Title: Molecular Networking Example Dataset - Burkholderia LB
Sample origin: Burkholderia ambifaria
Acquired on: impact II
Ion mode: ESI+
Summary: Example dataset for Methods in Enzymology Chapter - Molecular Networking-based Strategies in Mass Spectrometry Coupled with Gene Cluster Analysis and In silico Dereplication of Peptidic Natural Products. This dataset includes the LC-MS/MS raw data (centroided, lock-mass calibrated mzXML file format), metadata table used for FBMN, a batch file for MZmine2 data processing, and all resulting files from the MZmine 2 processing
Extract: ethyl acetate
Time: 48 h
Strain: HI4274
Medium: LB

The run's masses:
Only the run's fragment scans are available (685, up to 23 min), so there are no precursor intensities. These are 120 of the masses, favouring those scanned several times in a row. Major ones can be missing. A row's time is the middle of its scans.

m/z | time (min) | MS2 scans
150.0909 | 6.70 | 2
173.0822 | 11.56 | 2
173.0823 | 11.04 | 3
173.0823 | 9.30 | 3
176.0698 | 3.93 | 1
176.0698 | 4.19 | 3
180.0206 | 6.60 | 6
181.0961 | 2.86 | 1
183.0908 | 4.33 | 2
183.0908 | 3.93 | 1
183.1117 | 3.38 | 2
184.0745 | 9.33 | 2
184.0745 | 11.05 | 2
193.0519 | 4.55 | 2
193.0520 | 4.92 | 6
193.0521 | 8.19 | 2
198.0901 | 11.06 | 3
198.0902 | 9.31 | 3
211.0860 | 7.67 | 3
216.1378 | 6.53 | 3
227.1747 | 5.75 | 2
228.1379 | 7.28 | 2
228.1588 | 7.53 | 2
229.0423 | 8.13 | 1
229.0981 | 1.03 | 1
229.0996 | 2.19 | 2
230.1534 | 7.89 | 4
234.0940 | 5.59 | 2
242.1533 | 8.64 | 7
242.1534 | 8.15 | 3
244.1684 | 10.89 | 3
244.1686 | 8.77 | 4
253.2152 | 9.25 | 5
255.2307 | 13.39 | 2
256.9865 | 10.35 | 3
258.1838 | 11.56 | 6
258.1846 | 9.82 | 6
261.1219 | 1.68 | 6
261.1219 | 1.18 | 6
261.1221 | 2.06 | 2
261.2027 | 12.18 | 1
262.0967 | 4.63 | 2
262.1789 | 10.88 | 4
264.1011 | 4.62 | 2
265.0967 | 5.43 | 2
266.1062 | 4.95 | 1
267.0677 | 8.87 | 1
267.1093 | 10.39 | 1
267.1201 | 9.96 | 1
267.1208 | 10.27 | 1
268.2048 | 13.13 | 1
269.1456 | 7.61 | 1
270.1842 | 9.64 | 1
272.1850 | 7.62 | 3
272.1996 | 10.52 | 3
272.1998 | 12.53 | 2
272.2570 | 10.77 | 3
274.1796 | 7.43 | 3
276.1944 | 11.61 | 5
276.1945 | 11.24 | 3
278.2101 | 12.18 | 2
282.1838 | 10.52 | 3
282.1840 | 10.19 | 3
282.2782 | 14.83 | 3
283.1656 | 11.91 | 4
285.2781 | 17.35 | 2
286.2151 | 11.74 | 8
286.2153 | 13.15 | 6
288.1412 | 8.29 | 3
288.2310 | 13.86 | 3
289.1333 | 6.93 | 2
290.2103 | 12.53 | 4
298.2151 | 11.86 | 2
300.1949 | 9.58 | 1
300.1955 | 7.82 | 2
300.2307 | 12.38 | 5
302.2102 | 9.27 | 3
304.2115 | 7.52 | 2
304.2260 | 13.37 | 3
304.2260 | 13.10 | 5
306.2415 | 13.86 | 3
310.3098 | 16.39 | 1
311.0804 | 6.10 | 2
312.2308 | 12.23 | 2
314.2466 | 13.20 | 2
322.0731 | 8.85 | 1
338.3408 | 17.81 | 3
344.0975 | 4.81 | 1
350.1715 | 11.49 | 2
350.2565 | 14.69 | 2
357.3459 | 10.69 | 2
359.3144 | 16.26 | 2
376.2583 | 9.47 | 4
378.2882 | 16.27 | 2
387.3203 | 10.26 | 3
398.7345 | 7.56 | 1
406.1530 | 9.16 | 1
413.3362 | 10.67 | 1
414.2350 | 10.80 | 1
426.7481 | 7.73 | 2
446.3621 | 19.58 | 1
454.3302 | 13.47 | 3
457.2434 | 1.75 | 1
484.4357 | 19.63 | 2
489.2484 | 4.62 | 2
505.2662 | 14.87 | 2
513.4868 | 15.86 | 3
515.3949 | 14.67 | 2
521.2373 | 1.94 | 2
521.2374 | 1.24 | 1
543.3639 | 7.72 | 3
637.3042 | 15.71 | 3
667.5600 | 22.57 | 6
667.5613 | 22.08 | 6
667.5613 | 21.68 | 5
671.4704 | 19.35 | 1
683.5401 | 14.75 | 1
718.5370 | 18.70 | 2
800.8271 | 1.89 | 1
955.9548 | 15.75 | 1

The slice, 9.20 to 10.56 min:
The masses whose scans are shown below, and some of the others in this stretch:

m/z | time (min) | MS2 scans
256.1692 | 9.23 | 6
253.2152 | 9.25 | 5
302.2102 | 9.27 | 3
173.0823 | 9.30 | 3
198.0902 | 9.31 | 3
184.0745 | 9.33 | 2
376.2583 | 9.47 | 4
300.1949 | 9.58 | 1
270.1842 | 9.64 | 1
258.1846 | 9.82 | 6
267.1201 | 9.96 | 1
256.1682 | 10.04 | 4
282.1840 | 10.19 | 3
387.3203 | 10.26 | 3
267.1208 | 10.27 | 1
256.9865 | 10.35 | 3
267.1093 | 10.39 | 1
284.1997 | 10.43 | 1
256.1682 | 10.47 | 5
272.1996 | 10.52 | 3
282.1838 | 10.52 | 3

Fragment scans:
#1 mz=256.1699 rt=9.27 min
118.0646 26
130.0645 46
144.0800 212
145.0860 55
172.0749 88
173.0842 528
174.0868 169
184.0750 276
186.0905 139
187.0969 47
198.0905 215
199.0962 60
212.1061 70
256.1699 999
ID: Ranked ion formulas (unconfirmed): C17H22NO+ 0.85. The first would be C17H21NO as [M+H]+. If C17H22NO+: fragment formulas: 212.1061 C14H14NO+, 198.0905 C13H12NO+, 186.0905 C12H12NO+, 184.0750 C12H10NO+, 172.0749 C11H10NO+, 144.0800 C10H10N+, 130.0645 C9H8N+, 118.0646 C8H8N+. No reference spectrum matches.

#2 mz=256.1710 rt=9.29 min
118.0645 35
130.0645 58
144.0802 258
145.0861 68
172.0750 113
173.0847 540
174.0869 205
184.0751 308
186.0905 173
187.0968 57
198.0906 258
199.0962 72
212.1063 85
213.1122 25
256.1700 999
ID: Low-mass fragments fit 144.0802 C10H10N+, 130.0645 C9H8N+, 118.0645 C8H8N+. No formula scored well. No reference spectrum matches.

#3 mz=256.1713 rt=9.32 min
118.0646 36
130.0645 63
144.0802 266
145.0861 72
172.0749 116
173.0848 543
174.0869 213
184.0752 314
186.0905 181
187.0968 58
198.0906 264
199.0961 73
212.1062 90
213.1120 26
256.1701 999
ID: Low-mass fragments fit 144.0802 C10H10N+, 118.0646 C8H8N+. No formula scored well. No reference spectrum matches.

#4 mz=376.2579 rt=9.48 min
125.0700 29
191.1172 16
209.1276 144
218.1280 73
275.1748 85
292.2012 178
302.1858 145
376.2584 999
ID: Tentatively CC(C)(C)C(=O)Nc1cc(NC(=O)C(C)(C)C)cc(NC(=O)C(C)(C)C)c1 (C21H33N3O3, [M+H]+). Confidence 0.69. Likely class: Benzene and substituted derivatives.
Peak assignments:
- 376.2584 = C21H34N3O3+ (precursor)
- 302.1858 = C17H24N3O2+
- 292.2012 = C16H26N3O2+
- 275.1748 = C16H23N2O2+
- 218.1280 = C12H16N3O+
- 209.1276 = C11H17N2O2+
- 191.1172 = C11H15N2O+
- 125.0700 = C6H9N2O+
Candidates for C21H33N3O3 [M+H]+, with the chance of each:
- CC(C)(C)C(=O)Nc1cc(NC(=O)C(C)(C)C)cc(NC(=O)C(C)(C)C)c1 (69%)
- none of these (31%)

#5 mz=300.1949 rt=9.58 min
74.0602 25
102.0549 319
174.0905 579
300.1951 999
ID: Ion C19H26NO2+, likely [M+H]+ of C19H25NO2; structure open. Confidence 0.88.
Peak assignments:
- 300.1951 = C19H26NO2+ (precursor)
- 174.0905 = C11H12NO+
- 102.0549 = C4H8NO2+
- 74.0602 = C3H8NO+

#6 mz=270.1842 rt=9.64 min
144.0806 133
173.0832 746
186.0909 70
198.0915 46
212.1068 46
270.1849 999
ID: Ion C18H24NO+, likely [M+H]+ of C18H23NO; structure open. Confidence 0.96. Likely class: Quinolines and derivatives.
Peak assignments:
- 270.1849 = C18H24NO+ (precursor)
- 212.1068 = C14H14NO+
- 198.0915 = C13H12NO+
- 186.0909 = C12H12NO+
- 144.0806 = C10H10N+
Candidates for C18H23NO [M+H]+, with the chance of each:
- 3-methyl-2-[(E)-oct-2-enyl]-1H-quinolin-4-one, CCCCCC=CCc1[nH]c2ccccc2c(=O)c1C (50%)
- 2-methyl-3-[(E)-oct-1-enyl]-1H-quinolin-4-one, CCCCCCC=Cc1c(C)[nH]c2ccccc2c1=O (9%)
- 2-(2-methylbutan-2-yl)-2,3,4,10-tetrahydro-1H-acridin-9-one, CCC(C)(C)C1CCc2[nH]c3ccccc3c(=O)c2C1 (3%)
- none of these (38%)

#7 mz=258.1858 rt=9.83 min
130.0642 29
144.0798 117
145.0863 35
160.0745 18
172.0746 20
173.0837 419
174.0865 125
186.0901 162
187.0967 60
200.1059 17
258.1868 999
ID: Likely HMHQ, CCCCCCCc1[nH]c2ccccc2c(=O)c1C (C17H23NO, [M+H]+). Confidence 0.83.
Peak assignments:
- 258.1868 = C17H24NO+ (precursor)
- 200.1059 = C13H14NO+ from *CCCc1[nH]c2ccccc2c(=O)c1C
- 186.0901 = C12H12NO+ from *CCc1[nH]c2ccccc2c(=O)c1C
- 172.0746 = C11H10NO+ from *Cc1[nH]c2ccccc2c(=O)c1C
- 160.0745 = C10H10NO+ from *c1[nH]c2ccccc2c(=O)c1C
- 144.0798 = C10H10N+
- 130.0642 = C9H8N+
Candidates for C17H23NO [M+H]+, with the chance of each:
- HMHQ, CCCCCCCc1[nH]c2ccccc2c(=O)c1C (83%)
- none of these (17%)

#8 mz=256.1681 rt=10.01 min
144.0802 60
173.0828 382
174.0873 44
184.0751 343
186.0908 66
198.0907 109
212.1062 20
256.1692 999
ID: Neutral formula C17H21NO ([M+H]+); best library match 2-(2-Heptenyl)-3-methyl-4-quinolinol, SMILES CCCCC=CCc1[nH]c2ccccc2c(=O)c1C.
Peak assignments:
- 256.1692 = C17H22NO+ (precursor)
- 212.1062 = C14H14NO+
- 198.0907 = C13H12NO+ from *C=CCc1[nH]c2ccccc2c(=O)c1C
- 186.0908 = C12H12NO+
- 184.0751 = C12H10NO+
- 144.0802 = C10H10N+

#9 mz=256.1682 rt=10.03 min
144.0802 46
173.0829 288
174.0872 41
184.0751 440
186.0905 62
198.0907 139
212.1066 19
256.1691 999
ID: Neutral formula C17H21NO ([M+H]+); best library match 2-(2-Heptenyl)-3-methyl-4-quinolinol, SMILES C(C=CCc1[nH]c2ccccc2c(=O)c1C)CCC.
Peak assignments:
- 256.1691 = C17H22NO+ (precursor)
- 212.1066 = C14H14NO+
- 198.0907 = C13H12NO+ from *C=CCc1[nH]c2ccccc2c(=O)c1C
- 186.0905 = C12H12NO+
- 184.0751 = C12H10NO+
- 144.0802 = C10H10N+

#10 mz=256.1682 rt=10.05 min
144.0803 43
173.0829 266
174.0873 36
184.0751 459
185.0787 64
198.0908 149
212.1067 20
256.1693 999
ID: Level 3: C17H21NO | [M+H]+ | 2-(2-Heptenyl)-3-methyl-4-quinolinol or isomer | CCCCC=CCc1[nH]c2ccccc2c(=O)c1C. Compound class: Quinolines and derivatives.
Peak assignments:
- 256.1693 = C17H22NO+ (precursor)
- 212.1067 = C14H14NO+
- 198.0908 = C13H12NO+
- 184.0751 = C12H10NO+
- 144.0803 = C10H10N+

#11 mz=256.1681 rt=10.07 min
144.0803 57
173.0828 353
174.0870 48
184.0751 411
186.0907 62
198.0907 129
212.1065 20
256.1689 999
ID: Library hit: 2-(2-Heptenyl)-3-methyl-4-quinolinol; C17H21NO; [M+H]+; CCCCC=CCc1[nH]c2ccccc2c(=O)c1C.
Peak assignments:
- 256.1689 = C17H22NO+ (precursor)
- 212.1065 = C14H14NO+
- 198.0907 = C13H12NO+ from *C=CCc1[nH]c2ccccc2c(=O)c1C
- 186.0907 = C12H12NO+
- 184.0751 = C12H10NO+
- 144.0803 = C10H10N+

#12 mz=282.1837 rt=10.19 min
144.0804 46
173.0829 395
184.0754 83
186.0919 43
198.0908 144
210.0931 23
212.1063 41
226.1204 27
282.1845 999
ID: Ion C19H24NO+, likely [M+H]+ of C19H23NO; structure open. Confidence 0.94. Likely class: Quinolines and derivatives.
Peak assignments:
- 282.1845 = C19H24NO+ (precursor)
- 226.1204 = C15H16NO+
- 212.1063 = C14H14NO+
- 198.0908 = C13H12NO+
- 186.0919 = C12H12NO+
- 184.0754 = C12H10NO+
- 144.0804 = C10H10N+
Candidates for C19H23NO [M+H]+, with the chance of each:
- CCCC=CCC=CCc1[nH]c2ccccc2c(=O)c1C (in silico) (12%)
- none of these (88%)

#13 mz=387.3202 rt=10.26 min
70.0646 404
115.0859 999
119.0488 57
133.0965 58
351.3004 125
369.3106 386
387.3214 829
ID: Formula C21H42N2O4, ion [M+H]+. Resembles 3-hydroxyhexadecanoyl ornithine (CCCCCCCCCCCCCC(O)CC(=O)NC(CCCN)C(=O)O) but not peak for peak; possibly an isomer. The isomer (3-hydroxypentadecanoyl)lysine fits about as well.
Peak assignments:
- 387.3214 = C21H43N2O4+ (precursor)
- 369.3106 = C21H41N2O3+
- 351.3004 = C21H39N2O2+
- 133.0965 = C5H13N2O2+
- 115.0859 = C5H11N2O+
- 70.0646 = C4H8N+

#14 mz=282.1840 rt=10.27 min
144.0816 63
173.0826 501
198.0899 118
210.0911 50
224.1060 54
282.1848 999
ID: Ion C19H24NO+, likely [M+H]+ of C19H23NO; structure open. Confidence 0.75.
Peak assignments:
- 282.1848 = C19H24NO+ (precursor)
- 224.1060 = C15H14NO+
- 210.0911 = C14H12NO+
- 198.0899 = C13H12NO+
- 144.0816 = C10H10N+

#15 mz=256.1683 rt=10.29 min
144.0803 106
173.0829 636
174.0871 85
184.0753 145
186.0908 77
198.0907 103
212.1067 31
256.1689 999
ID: Putatively 2-(2-Heptenyl)-3-methyl-4-quinolinol (C17H21NO, [M+H]+): CCCCC=CCc1[nH]c2ccccc2c(=O)c1C.
Peak assignments:
- 256.1689 = C17H22NO+ (precursor)
- 212.1067 = C14H14NO+
- 198.0907 = C13H12NO+ from *C=CCc1[nH]c2ccccc2c(=O)c1C
- 186.0908 = C12H12NO+
- 184.0753 = C12H10NO+
- 144.0803 = C10H10N+

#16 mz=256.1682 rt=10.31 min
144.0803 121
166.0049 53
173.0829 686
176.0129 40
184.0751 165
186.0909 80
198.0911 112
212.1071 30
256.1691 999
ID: Ion formula C17H22NO+; adduct and structure open. Confidence 1.00.
Peak assignments:
- 256.1691 = C17H22NO+ (precursor)
- 212.1071 = C14H14NO+
- 198.0911 = C13H12NO+
- 186.0909 = C12H12NO+
- 184.0751 = C12H10NO+
- 144.0803 = C10H10N+

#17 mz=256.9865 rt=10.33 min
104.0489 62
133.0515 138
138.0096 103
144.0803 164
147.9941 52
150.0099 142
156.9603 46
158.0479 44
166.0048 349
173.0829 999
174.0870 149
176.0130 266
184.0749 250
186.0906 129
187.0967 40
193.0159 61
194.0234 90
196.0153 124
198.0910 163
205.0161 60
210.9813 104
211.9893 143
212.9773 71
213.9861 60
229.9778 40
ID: Tentative composition C10H7Cl2N2O2+. A better scan would help confirm this.

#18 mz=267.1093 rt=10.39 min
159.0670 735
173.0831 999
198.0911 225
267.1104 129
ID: Tentative composition C16H15N2O2+. A better scan would help confirm this. Confidence 0.68.
Peak assignments:
- 267.1104 = C16H15N2O2+ (precursor)
- 198.0911 = C13H12NO+

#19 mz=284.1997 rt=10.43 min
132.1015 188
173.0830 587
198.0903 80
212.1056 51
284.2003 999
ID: Tentatively 3-methyl-2-[(E)-non-2-enyl]-1H-quinolin-4-one, CCCCCCC=CCc1[nH]c2ccccc2c(=O)c1C (C19H25NO, [M+H]+). Confidence 0.52.
Peak assignments:
- 284.2003 = C19H26NO+ (precursor)
- 212.1056 = C14H14NO+
- 198.0903 = C13H12NO+
Candidates for C19H25NO [M+H]+, with the chance of each:
- 3-methyl-2-[(E)-non-2-enyl]-1H-quinolin-4-one, CCCCCCC=CCc1[nH]c2ccccc2c(=O)c1C (52%)
- 3-methyl-2-[(E)-7-methyloct-5-enyl]-1H-quinolin-4-one, Cc1c(CCCCC=CC(C)C)[nH]c2ccccc2c1=O (8%)
- 3-methyl-2-[(E)-non-2-enyl]-3H-quinolin-4-one, CCCCCCC=CCC1=Nc2ccccc2C(=O)C1C (6%)
- 3-methyl-2-[(E)-non-1-enyl]-1H-quinolin-4-one, CCCCCCCC=Cc1[nH]c2ccccc2c(=O)c1C (4%)
- none of these (30%)

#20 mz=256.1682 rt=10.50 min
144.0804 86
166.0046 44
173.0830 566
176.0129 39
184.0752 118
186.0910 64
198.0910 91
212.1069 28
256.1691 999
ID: Ion formula C17H22NO+; adduct and structure open. Confidence 1.00. Likely class: Quinolines and derivatives.
Peak assignments:
- 256.1691 = C17H22NO+ (precursor)
- 212.1069 = C14H14NO+
- 198.0910 = C13H12NO+
- 186.0910 = C12H12NO+
- 184.0752 = C12H10NO+
- 144.0804 = C10H10N+

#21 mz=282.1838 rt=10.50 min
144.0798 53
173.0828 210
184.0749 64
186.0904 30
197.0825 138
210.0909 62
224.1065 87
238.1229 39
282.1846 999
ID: C19H24NO+ fits the precursor's mass; [M+H]+ of C19H23NO. Structure not assigned.
Peak assignments:
- 282.1846 = C19H24NO+ (precursor)
- 238.1229 = C16H16NO+
- 224.1065 = C15H14NO+
- 210.0909 = C14H12NO+
- 186.0904 = C12H12NO+
- 184.0749 = C12H10NO+
- 144.0798 = C10H10N+

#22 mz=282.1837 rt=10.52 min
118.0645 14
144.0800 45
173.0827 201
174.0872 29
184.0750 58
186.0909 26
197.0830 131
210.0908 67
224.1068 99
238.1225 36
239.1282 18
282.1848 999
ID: Ion C19H24NO+, likely [M+H]+ of C19H23NO; structure open. Confidence 0.91. Likely class: Quinolines and derivatives.
Peak assignments:
- 282.1848 = C19H24NO+ (precursor)
- 238.1225 = C16H16NO+
- 224.1068 = C15H14NO+
- 210.0908 = C14H12NO+
- 186.0909 = C12H12NO+
- 184.0750 = C12H10NO+
- 144.0800 = C10H10N+
- 118.0645 = C8H8N+
Candidates, with the chance of each:
- CCCCC=CC=CCc1[nH]c2ccccc2c(=O)c1C as [M+H]+ (in silico) (16%)
- 1-hydroxy-3-methyl-2-[(E)-non-2-enyl]quinolin-4-one, CCCCCCC=CCc1c(C)c(=O)c2ccccc2n1O as [M+H-H2O]+ (4%)
- none of these (80%)

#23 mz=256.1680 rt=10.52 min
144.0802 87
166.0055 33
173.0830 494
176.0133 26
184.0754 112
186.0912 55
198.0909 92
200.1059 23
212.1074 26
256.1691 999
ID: C17H21NO, seen as [M+H]+. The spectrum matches 2-(2-Heptenyl)-3-methyl-4-quinolinol, CCCCC=CCc1[nH]c2ccccc2c(=O)c1C (MSI level 2).
Peak assignments:
- 256.1691 = C17H22NO+ (precursor)
- 212.1074 = C14H14NO+
- 200.1059 = C13H14NO+ from *C=CCc1[nH]c2ccccc2c(=O)c1C
- 198.0909 = C13H12NO+ from *C=CCc1[nH]c2ccccc2c(=O)c1C
- 186.0912 = C12H12NO+
- 184.0754 = C12H10NO+
- 144.0802 = C10H10N+

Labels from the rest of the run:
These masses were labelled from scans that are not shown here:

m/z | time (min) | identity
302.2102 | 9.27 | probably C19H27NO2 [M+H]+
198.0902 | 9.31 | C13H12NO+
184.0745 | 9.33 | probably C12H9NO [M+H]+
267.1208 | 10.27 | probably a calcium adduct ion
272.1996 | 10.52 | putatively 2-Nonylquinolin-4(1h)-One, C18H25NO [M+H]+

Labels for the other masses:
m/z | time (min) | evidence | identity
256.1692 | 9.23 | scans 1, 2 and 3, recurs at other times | no label (perhaps background, or a peak's tail)
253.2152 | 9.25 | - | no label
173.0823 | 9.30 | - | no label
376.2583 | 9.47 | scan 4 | tentatively CC(C)(C)C(=O)Nc1cc(NC(=O)C(C)(C)C)cc(NC(=O)C(C)(C)C)c1, C21H33N3O3 [M+H]+, usually a lab contaminant
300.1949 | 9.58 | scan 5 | probably C19H25NO2 [M+H]+
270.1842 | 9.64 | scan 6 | probably C18H23NO [M+H]+
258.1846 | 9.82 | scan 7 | likely HMHQ, C17H23NO [M+H]+
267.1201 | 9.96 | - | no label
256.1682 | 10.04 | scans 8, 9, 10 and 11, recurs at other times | putatively 2-(2-Heptenyl)-3-methyl-4-quinolinol, C17H21NO [M+H]+ (perhaps background, or a peak's tail)
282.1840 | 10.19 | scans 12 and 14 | probably C19H23NO [M+H]+
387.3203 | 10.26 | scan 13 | tentatively 3-hydroxyhexadecanoyl ornithine or an isomer, C21H42N2O4 [M+H]+
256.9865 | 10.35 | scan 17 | tentatively C10H7Cl2N2O2+
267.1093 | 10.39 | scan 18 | tentatively C16H15N2O2+
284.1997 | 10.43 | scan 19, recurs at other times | tentatively 3-methyl-2-[(E)-non-2-enyl]-1H-quinolin-4-one, C19H25NO [M+H]+ (perhaps background, or a peak's tail)
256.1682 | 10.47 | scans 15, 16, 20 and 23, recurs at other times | putatively 2-(2-Heptenyl)-3-methyl-4-quinolinol, C17H21NO [M+H]+ (perhaps background, or a peak's tail)
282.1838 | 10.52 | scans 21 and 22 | probably C19H23NO [M+H]+